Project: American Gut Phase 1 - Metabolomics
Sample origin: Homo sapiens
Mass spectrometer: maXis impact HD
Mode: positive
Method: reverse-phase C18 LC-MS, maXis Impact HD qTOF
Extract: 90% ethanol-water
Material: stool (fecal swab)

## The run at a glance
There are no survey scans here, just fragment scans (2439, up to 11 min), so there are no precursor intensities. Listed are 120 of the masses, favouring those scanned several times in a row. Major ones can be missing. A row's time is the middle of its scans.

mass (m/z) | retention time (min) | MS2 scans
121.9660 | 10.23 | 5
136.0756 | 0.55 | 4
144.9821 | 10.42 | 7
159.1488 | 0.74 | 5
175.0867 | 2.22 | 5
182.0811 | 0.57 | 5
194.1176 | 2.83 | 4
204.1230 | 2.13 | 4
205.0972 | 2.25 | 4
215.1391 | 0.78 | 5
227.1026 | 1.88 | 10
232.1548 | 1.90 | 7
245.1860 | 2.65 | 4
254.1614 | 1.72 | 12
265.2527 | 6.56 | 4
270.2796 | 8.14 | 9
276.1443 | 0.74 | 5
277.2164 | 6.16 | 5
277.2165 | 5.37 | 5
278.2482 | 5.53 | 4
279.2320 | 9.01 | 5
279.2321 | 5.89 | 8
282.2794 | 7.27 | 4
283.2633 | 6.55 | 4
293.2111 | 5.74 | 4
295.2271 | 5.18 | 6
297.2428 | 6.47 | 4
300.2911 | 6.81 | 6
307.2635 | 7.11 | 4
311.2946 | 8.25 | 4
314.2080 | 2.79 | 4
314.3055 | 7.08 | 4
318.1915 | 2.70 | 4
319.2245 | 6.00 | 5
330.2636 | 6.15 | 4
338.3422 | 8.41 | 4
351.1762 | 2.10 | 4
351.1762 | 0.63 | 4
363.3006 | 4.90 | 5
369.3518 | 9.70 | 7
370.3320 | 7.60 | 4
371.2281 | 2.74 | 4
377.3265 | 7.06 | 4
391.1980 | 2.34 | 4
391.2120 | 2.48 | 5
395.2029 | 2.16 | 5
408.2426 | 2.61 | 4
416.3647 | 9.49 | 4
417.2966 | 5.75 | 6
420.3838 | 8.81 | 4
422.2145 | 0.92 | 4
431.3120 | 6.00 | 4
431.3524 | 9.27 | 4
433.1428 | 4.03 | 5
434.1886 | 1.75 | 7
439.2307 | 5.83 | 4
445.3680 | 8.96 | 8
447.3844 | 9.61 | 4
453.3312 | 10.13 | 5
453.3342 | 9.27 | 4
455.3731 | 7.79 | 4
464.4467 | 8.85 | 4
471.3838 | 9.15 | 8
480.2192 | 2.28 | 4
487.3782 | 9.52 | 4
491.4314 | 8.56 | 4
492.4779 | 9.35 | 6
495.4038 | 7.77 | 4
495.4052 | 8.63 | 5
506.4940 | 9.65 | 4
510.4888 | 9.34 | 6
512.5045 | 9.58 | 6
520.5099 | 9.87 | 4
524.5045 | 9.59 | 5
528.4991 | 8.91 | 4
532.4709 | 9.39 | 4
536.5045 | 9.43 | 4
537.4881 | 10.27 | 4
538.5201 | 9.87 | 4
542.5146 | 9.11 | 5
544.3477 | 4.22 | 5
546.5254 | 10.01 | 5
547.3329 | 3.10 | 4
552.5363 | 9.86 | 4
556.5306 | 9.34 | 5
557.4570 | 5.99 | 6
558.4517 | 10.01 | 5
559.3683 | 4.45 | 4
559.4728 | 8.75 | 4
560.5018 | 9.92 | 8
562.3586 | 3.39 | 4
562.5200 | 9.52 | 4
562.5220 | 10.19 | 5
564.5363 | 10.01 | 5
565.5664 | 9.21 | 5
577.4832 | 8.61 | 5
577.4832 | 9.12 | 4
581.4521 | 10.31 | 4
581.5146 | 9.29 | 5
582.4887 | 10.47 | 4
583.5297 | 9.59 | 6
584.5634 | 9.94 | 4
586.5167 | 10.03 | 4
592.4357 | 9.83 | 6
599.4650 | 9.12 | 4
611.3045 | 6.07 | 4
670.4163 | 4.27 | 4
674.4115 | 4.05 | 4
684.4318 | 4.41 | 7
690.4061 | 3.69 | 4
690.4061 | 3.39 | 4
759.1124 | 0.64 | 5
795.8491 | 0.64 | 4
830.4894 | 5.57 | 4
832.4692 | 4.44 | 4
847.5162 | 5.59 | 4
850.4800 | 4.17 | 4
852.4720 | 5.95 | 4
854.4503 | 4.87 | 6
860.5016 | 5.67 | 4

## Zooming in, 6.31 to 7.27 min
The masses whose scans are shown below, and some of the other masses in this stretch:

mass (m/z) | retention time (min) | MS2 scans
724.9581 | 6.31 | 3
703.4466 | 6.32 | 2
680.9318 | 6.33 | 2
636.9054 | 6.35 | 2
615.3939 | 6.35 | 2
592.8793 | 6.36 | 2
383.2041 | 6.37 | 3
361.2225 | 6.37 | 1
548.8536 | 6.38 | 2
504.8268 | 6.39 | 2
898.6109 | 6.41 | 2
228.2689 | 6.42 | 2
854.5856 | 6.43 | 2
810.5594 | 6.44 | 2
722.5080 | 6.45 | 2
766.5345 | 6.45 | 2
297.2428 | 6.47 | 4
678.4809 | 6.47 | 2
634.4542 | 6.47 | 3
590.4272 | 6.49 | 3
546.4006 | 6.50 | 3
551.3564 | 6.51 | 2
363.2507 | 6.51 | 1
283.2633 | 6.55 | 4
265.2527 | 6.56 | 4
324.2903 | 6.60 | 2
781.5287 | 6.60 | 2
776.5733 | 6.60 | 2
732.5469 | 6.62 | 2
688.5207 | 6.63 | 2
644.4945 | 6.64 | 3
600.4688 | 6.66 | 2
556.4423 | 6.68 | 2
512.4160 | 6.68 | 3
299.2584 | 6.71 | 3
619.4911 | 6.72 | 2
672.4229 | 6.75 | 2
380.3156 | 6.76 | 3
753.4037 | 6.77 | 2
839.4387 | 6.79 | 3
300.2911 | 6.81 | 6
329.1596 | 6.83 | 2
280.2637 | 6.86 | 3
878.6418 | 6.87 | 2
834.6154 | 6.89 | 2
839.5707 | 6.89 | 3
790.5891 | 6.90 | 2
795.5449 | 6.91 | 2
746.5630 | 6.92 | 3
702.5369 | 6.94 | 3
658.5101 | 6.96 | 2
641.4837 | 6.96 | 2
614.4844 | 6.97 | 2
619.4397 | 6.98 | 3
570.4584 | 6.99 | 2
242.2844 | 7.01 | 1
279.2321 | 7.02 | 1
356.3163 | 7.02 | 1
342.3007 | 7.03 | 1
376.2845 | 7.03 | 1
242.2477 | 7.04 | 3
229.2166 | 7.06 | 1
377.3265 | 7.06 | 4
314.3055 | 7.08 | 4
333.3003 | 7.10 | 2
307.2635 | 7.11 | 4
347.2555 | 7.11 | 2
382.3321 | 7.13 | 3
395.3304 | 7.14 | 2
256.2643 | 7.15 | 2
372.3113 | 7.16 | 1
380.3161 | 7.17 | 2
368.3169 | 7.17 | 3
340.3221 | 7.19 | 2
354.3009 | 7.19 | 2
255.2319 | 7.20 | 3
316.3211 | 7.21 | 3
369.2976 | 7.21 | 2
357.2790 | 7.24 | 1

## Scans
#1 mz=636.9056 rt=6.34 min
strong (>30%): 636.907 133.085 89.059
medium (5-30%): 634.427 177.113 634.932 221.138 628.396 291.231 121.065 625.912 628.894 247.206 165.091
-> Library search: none. No formula scored well. Fragments with one fitting formula: 165.091 C10H13O2+, 121.065 C8H9O+, 89.059 C4H9O2+. Possible markers: 89.059 (polyethylene glycol unit).

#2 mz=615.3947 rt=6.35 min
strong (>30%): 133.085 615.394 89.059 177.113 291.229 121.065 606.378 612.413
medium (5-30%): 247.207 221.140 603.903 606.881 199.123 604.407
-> Tentative composition C29H59O13+. A better scan would help confirm this.

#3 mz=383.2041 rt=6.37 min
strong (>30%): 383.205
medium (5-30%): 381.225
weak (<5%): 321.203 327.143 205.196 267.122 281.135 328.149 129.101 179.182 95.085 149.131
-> Tentative composition C18H32NaO7+. A better scan would help confirm this.

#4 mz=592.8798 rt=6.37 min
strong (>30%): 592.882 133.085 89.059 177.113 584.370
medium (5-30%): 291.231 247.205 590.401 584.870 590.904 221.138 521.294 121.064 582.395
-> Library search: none. No formula scored well. Fragments with one fitting formula: 89.059 C4H9O2+. Possible markers: 89.059 (polyethylene glycol unit).

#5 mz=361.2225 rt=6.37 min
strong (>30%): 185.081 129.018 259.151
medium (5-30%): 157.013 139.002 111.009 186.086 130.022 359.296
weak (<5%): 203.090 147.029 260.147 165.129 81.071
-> [M+H]+ of C18H32O7; best candidate, uncertain: Tributyl citrate, CCCCOC(=O)CC(O)(CC(=O)OCCCC)C(=O)OCCCC. Another ion of the same compound would help confirm this. Confidence 0.63.
Assigned peaks:
- 129.018: C5H5O4+
- 147.029: C5H7O5+
- 157.013: C6H5O5+
- 185.081: C9H13O4+

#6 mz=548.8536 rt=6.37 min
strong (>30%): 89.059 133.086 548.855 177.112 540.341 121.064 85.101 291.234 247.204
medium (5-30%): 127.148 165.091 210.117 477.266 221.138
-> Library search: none. No formula scored well. Fragments with one fitting formula: 133.086 C6H13O3+, 127.148 C9H19+, 89.059 C4H9O2+, 85.101 C6H13+. Possible markers: 133.086 (polyethylene glycol unit), 89.059 (polyethylene glycol unit).

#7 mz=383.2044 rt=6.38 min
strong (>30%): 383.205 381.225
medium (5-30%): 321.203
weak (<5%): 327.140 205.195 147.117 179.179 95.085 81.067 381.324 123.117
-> Comes out with scan 5, and the two masses fit one molecule, C18H32O7, as [M+H]+ there and [M+Na]+ here. That would make the ion C18H32NaO7+.

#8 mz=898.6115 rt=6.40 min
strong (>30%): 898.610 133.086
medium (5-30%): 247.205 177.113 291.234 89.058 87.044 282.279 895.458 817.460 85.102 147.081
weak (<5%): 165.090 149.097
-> Likely formula C45H84O16 ([M+NH4]+, ion C45H88NO16+). A better scan would help confirm this. Confidence 0.70.
Candidates for C45H84O16 [M+NH4]+, with the chance of each:
- CCCCCCCCCc1ccc(OCCOCCOCCOCCOCCOCCOCCOCCOCCOCCOCCOCCOCCOCCOCCO)cc1: 0.27
- something else: 0.73
Assigned peaks:
- 87.044: C4H7O2+
- 133.086: C6H13O3+
- 147.081: C10H11O+
- 165.090: C10H13O2+
- 177.113: C8H17O4+
- 247.205: C17H27O+
- 282.279: C18H36NO+
- 898.610: precursor

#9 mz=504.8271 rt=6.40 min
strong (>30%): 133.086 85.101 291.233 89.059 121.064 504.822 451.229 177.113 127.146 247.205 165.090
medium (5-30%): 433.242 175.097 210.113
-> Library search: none. No formula scored well. Fragments with one fitting formula: 133.086 C6H13O3+, 121.064 C8H9O+, 89.059 C4H9O2+, 85.101 C6H13+. Possible markers: 133.086 (polyethylene glycol unit), 89.059 (polyethylene glycol unit).

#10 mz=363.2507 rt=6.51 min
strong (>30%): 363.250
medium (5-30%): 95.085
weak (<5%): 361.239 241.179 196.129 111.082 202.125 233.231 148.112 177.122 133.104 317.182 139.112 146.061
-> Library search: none. No formula scored well. Fragments with one fitting formula: 139.112 C9H15O+, 95.085 C7H11+.

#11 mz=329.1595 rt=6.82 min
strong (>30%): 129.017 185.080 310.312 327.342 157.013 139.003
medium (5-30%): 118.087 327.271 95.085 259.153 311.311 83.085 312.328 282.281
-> Tentative composition C16H25O7+. Confidence 0.80.
Assigned peaks:
- 83.085: C6H11+
- 95.085: C7H11+
- 129.017: C5H5O4+
- 157.013: C6H5O5+
- 185.080: C9H13O4+
- 259.153: C13H23O5+

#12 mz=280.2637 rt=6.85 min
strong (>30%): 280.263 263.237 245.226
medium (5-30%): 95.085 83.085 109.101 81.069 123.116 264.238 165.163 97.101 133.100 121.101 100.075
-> Composition C18H34NO+; not identified further. Confidence 1.00.
Assigned peaks:
- 81.069: C6H9+
- 83.085: C6H11+
- 95.085: C7H11+
- 97.101: C7H13+
- 100.075: C5H10NO+
- 109.101: C8H13+
- 121.101: C9H13+
- 123.116: C9H15+
- 133.100: C10H13+
- 165.163: C12H21+
- 245.226: C18H29+
- 263.237: C18H31O+
- 280.263: precursor

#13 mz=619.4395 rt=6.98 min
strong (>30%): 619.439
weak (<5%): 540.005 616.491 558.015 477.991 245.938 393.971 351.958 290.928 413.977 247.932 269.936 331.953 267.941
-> Tentative composition C31H64NaO10+. Another ion of the same compound would help confirm this.

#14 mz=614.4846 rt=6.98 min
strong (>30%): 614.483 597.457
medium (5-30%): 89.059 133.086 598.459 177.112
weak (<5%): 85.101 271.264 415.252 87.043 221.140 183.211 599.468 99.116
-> [M+NH4]+ of C31H64O10; a weak lead is CCCCCCCCCCCCCOCCOCCOCCOCCOCCOCCOCCOCCOCCO or something close to it. Confidence 0.51.
Candidates for C31H64O10 [M+NH4]+, with the chance of each:
- CCCCCCCCCCCCCOCCOCCOCCOCCOCCOCCOCCOCCOCCO: 0.37
- CC(C)CCCCCCCCCCOCCOCCOCCOCCOCCOCCOCCOCCOCCO: 0.06
- CCCCCCCCCCC(C)COCCOCCOCCOCCOCCOCCOCCOCCOCCO: 0.04
- something else: 0.53
Assigned peaks:
- 85.101: C6H13+
- 87.043: C4H7O2+
- 89.059: C4H9O2+
- 99.116: C7H15+
- 133.086: C6H13O3+
- 177.112: C8H17O4+
- 183.211: C13H27+
- 415.252: C18H39O10+
- 597.457: C31H65O10+
- 614.483: precursor

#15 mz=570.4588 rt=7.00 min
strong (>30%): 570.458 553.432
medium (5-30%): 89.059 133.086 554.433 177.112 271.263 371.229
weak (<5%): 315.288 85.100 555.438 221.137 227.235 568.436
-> Likely formula C29H60O9 ([M+NH4]+, ion C29H64NO9+). Confidence 0.97. Class: Organooxygen compounds.
Candidates for C29H60O9 [M+NH4]+, with the chance of each:
- CCCCCCCCCCCCCOCCOCCOCCOCCOCCOCCOCCOCCO: 0.33
- CC(C)CCCCCCCCCCOCCOCCOCCOCCOCCOCCOCCOCCO: 0.07
- something else: 0.60
Assigned peaks:
- 89.059: C4H9O2+
- 133.086: C6H13O3+
- 177.112: C8H17O4+
- 221.137: C10H21O5+
- 271.263: C17H35O2+
- 553.432: C29H61O9+
- 570.458: precursor

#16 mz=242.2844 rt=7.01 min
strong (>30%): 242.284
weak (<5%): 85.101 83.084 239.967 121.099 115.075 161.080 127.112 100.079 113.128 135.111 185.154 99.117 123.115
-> Composition C16H36N+; not identified further.

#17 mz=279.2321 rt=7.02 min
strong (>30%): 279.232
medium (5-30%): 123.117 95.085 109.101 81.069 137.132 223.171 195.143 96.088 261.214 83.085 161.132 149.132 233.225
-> Composition C18H31O2+; not identified further. A better scan would help confirm this. Confidence 0.98.
Assigned peaks:
- 83.085: C6H11+
- 95.085: C7H11+
- 109.101: C8H13+
- 123.117: C9H15+
- 137.132: C10H17+
- 149.132: C11H17+
- 161.132: C12H17+
- 279.232: precursor

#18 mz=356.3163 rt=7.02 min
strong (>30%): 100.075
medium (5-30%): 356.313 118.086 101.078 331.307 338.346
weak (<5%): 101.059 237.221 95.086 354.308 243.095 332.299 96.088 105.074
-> Likely formula C21H41NO3 ([M+H]+, ion C21H42NO3+). A better scan would help confirm this. Confidence 0.85.
Candidates for C21H41NO3 [M+H]+, with the chance of each:
- 3-methyl-2-(pentadecanoylamino)pentanoic acid, CCCCCCCCCCCCCCC(=O)NC(C(=O)O)C(C)CC: 0.18
- something else: 0.82
Assigned peaks:
- 100.075: C5H10NO+
- 101.059: C5H9O2+
- 118.086: C5H12NO2+
- 237.221: C16H29O+
- 356.313: precursor

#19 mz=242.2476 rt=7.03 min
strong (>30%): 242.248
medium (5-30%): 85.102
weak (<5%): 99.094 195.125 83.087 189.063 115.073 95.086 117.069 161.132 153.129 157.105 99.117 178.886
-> Tentative composition C15H32NO+. A better scan would help confirm this.

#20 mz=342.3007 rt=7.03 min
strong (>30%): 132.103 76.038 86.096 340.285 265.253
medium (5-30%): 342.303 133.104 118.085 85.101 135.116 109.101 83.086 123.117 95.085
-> Composition C20H40NO3+; not identified further. A better scan would help confirm this.

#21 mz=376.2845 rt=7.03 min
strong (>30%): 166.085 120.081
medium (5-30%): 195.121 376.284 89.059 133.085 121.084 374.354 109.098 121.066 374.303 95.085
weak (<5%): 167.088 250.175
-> Tentative composition C23H38NO3+. A better scan would help confirm this. Confidence 0.90.
Candidates for C23H37NO3 [M+H]+, with the chance of each:
- CC(=O)C1CCC2C3CCC4CC(OC(=O)CN)CCC4(C)C3CCC12C: 0.16
- CC(=O)C1CCC2C3CCC4CC(NCC(=O)O)CCC4(C)C3CCC12C: 0.03
- COC(=O)NC1CCC2(C)C(CCC3C2CCC2(C)C(C(C)=O)CCC32)C1: 0.03
- something else: 0.78
Assigned peaks:
- 95.085: C7H11+
- 120.081: C8H10N+
- 166.085: C9H12NO2+
- 376.284: precursor

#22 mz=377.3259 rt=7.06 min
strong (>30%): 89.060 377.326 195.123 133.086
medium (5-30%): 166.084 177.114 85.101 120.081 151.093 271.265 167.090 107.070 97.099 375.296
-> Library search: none. Ranked ion formulas (unconfirmed): C21H45O5+, score 0.63. If right, neutral C21H44O5, [M+H]+. Under C21H45O5+: assigned product ions: 195.123 C8H19O5+, 107.070 C4H11O3+, 85.101 C6H13+.

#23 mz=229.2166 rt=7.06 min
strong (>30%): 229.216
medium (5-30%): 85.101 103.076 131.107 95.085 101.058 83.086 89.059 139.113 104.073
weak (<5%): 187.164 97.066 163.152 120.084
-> Composition C14H29O2+; not identified further.

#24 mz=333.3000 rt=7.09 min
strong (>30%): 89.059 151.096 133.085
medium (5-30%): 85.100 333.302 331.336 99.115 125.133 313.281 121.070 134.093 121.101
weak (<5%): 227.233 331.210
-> [M+H]+ of C19H40O4; a weak lead is 2-[2-(2-tridecoxyethoxy)ethoxy]ethanol, CCCCCCCCCCCCCOCCOCCOCCO or something close to it. Confidence 0.54. Class: Organooxygen compounds. A better scan would help confirm this.
Assigned peaks:
- 85.100: C6H13+
- 121.101: C9H13+
- 125.133: C9H17+
- 151.096: C6H15O4+
- 333.302: precursor

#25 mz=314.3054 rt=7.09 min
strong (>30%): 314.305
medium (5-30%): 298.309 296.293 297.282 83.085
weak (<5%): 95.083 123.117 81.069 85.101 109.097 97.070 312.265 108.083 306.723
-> Composition C19H40NO2+; not identified further.

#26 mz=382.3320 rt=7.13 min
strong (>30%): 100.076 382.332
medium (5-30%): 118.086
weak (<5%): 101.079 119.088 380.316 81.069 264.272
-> Tentatively the lipid FA 18:1 amide of valine (C23H43NO3, [M+H]+). Confidence 0.69.
Assigned peaks:
- 100.076: C5H10NO+
- 118.086: C5H12NO2+
- 382.332: precursor

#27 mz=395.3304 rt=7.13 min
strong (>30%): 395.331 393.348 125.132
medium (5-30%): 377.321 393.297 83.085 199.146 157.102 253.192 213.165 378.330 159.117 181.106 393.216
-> Tentative composition C28H43O+. A better scan would help confirm this.

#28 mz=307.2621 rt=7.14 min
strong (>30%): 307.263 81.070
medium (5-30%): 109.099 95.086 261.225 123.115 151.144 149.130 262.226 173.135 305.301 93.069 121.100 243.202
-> Composition C20H35O2+; not identified further.

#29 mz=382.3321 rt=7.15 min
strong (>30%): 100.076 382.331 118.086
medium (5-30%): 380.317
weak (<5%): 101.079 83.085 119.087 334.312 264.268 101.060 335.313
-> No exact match. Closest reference: FA 18:1 amide of gamma-aminobutyric acid ([M+H]+ 368.3159), shifted by +14.0157 (+CH2). Formula C23H43NO3, [M+H]+. Most simply one more CH2 (methylated form or homolog), position undetermined. The link is tentative.
Assigned peaks:
- 83.085: C6H11+
- 100.076: C5H10NO+
- 101.060: C5H9O2+
- 118.086: C5H12NO2+
- 382.331: precursor

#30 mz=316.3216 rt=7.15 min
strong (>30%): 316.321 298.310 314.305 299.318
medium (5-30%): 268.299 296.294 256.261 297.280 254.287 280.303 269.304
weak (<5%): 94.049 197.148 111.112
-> Likely formula C19H41NO2 ([M+H]+, ion C19H42NO2+). Confidence 0.80.
Assigned peaks:
- 268.299: C18H38N+
- 298.310: C19H40NO+
- 316.321: precursor

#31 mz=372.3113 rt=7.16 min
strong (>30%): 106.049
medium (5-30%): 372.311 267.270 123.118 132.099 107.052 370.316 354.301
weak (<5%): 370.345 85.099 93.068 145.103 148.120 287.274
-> Composition C21H42NO4+; not identified further. Confidence 1.00. Class: Carboxylic acids and derivatives.
Assigned peaks:
- 106.049: C3H8NO3+
- 372.311: precursor

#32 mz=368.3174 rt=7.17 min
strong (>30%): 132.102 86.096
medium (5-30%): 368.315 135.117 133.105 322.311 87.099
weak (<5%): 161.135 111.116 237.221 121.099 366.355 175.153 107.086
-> [M+H]+ of FA 16:1 amide of leucine, C22H41NO3. Confidence 0.90.
Assigned peaks:
- 86.096: C5H12N+
- 132.102: C6H14NO2+
- 135.117: C10H15+
- 322.311: C21H40NO+
- 368.315: precursor

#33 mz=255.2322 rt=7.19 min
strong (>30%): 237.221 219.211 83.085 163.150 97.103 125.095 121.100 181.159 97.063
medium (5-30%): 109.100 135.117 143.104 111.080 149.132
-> Composition C16H31O2+; not identified further. Confidence 1.00.
Assigned peaks:
- 83.085: C6H11+
- 111.080: C7H11O+
- 121.100: C9H13+
- 125.095: C8H13O+
- 135.117: C10H15+
- 181.159: C12H21O+
- 219.211: C16H27+
- 237.221: C16H29O+

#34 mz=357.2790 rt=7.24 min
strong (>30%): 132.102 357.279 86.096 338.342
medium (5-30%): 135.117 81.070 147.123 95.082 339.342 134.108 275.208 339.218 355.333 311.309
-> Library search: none. No formula scored well. Fragments with one fitting formula: 147.123 C5H15N4O+, 135.117 C10H15+, 86.096 C5H12N+, 81.070 C6H9+. Possible markers: 86.096 (leucine or isoleucine immonium).

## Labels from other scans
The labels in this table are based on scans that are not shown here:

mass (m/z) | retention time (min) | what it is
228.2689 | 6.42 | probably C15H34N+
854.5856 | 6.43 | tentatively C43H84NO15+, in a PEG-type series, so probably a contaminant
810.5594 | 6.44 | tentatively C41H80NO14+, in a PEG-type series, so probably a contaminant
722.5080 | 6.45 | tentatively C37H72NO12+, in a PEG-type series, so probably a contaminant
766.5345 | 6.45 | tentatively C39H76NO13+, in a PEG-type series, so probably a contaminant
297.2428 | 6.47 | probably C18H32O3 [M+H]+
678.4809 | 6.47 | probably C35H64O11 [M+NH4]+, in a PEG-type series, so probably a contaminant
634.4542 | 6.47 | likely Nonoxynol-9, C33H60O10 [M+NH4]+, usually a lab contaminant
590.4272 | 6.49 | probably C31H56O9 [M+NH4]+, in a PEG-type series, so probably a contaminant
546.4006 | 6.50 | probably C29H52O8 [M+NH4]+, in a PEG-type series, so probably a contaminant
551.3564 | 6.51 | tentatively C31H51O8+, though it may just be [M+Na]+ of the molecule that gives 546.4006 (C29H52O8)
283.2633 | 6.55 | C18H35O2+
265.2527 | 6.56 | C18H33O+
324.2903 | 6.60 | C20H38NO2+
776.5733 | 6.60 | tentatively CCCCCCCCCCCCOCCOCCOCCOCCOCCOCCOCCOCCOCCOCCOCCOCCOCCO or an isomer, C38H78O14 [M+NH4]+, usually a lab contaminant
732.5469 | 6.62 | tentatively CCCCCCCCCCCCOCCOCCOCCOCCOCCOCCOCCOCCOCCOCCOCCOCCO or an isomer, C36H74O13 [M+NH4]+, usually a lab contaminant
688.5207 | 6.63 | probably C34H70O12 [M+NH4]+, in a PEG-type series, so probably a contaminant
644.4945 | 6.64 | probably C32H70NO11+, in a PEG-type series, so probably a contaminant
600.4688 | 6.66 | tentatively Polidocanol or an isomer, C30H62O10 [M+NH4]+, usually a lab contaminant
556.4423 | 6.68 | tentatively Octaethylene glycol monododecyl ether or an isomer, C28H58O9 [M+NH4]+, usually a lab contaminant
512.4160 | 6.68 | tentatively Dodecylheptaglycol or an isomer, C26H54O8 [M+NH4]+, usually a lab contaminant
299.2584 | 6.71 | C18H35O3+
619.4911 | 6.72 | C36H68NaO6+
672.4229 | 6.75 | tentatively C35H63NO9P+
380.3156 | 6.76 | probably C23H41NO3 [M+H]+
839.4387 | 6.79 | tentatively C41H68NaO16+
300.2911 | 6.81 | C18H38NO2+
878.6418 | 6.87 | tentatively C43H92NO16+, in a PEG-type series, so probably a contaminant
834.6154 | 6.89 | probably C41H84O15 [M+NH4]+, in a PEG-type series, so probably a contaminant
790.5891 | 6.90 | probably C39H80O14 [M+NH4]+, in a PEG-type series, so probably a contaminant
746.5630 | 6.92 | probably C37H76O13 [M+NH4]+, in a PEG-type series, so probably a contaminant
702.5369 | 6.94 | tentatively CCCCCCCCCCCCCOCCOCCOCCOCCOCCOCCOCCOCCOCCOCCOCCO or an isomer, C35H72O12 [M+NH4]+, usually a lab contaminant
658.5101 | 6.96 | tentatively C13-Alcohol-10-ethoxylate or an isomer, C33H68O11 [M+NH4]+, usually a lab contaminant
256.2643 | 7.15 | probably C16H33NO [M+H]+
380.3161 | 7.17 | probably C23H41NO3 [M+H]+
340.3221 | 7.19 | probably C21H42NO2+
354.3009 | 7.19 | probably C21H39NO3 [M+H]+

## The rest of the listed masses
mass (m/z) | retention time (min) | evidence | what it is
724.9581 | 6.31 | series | probably an ethoxylated polymer, in a series with steps of C2H4O
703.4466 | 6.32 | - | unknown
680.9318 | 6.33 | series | probably an ethoxylated polymer, in a series with steps of C2H4O
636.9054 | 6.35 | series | probably an ethoxylated polymer, in a series with steps of C2H4O
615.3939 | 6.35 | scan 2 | tentatively C29H59O13+
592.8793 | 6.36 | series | probably an ethoxylated polymer, in a series with steps of C2H4O
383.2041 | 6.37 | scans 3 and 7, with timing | probably [M+Na]+ of the molecule that gives 361.2225 (tentatively Tributyl citrate), usually a lab contaminant
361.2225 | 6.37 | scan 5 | tentatively Tributyl citrate, C18H32O7 [M+H]+, usually a lab contaminant
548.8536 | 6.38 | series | probably an ethoxylated polymer, in a series with steps of C2H4O
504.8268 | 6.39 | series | probably an ethoxylated polymer, in a series with steps of C2H4O
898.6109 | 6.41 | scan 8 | probably C45H84O16 [M+NH4]+, in a PEG-type series, so probably a contaminant
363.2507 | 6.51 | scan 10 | unknown
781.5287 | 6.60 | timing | probably [M+Na]+ of the molecule that gives 776.5733 (C38H78O14), usually a lab contaminant
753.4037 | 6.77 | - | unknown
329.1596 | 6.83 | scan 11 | tentatively C16H25O7+
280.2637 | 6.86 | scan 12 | C18H34NO+
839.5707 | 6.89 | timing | probably [M+Na]+ of the molecule that gives 834.6154 (C41H84O15), in a PEG-type series, so probably a contaminant
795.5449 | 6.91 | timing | probably [M+Na]+ of the molecule that gives 790.5891 (C39H80O14), in a PEG-type series, so probably a contaminant
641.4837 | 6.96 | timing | probably [M+H]+ of the molecule that gives 658.5101 (tentatively C13-Alcohol-10-ethoxylate or an isomer), usually a lab contaminant
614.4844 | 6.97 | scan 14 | tentatively CCCCCCCCCCCCCOCCOCCOCCOCCOCCOCCOCCOCCOCCO or an isomer, C31H64O10 [M+NH4]+, usually a lab contaminant
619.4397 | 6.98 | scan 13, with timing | probably [M+Na]+ of the molecule that gives 614.4844 (tentatively CCCCCCCCCCCCCOCCOCCOCCOCCOCCOCCOCCOCCOCCO or an isomer), usually a lab contaminant
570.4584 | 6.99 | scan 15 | probably C29H60O9 [M+NH4]+, in a PEG-type series, so probably a contaminant
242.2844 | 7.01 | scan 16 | probably C16H36N+
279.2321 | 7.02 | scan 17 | probably C18H31O2+
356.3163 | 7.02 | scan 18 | probably C21H41NO3 [M+H]+
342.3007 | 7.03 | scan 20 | probably C20H40NO3+
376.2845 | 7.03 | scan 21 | tentatively C23H38NO3+
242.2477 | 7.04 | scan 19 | tentatively C15H32NO+
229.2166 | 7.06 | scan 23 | probably C14H29O2+
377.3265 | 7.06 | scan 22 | unknown
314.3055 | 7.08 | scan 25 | probably C19H40NO2+
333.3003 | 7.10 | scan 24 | tentatively 2-[2-(2-tridecoxyethoxy)ethoxy]ethanol or an isomer, C19H40O4 [M+H]+, usually a lab contaminant
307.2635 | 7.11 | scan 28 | probably C20H35O2+
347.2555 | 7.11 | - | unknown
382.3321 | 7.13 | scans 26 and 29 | tentatively FA 18:1 amide of valine, C23H43NO3 [M+H]+
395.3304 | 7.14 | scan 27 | tentatively C28H43O+
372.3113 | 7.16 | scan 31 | C21H42NO4+
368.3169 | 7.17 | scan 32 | FA 16:1 amide of leucine, C22H41NO3 [M+H]+
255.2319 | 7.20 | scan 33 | C16H31O2+
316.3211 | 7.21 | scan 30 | probably C19H41NO2 [M+H]+
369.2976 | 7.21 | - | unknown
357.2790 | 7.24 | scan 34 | unknown

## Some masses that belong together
- At 6.37 min, 2 masses probably come from one molecule, tentatively Tributyl citrate (C18H32O7), usually a lab contaminant: 361.2225 [M+H]+ and 383.2041 [M+Na]+.
- At 6.60 min, 2 masses probably come from one molecule, tentatively CCCCCCCCCCCCOCCOCCOCCOCCOCCOCCOCCOCCOCCOCCOCCOCCOCCO or an isomer (C38H78O14), usually a lab contaminant: 776.5733 [M+NH4]+ and 781.5287 [M+Na]+.
- At 6.89 min, 2 masses probably come from one molecule, C41H84O15, in a PEG-type series, so probably a contaminant: 834.6154 [M+NH4]+ and 839.5707 [M+Na]+.
- At 6.90 min, 2 masses probably come from one molecule, C39H80O14, in a PEG-type series, so probably a contaminant: 790.5891 [M+NH4]+ and 795.5449 [M+Na]+.
- At 6.96 min, 2 masses probably come from one molecule, tentatively C13-Alcohol-10-ethoxylate or an isomer (C33H68O11), usually a lab contaminant: 658.5101 [M+NH4]+ and 641.4837 [M+H]+.
- At 6.97 min, 2 masses probably come from one molecule, tentatively CCCCCCCCCCCCCOCCOCCOCCOCCOCCOCCOCCOCCOCCO or an isomer (C31H64O10), usually a lab contaminant: 614.4844 [M+NH4]+ and 619.4397 [M+Na]+.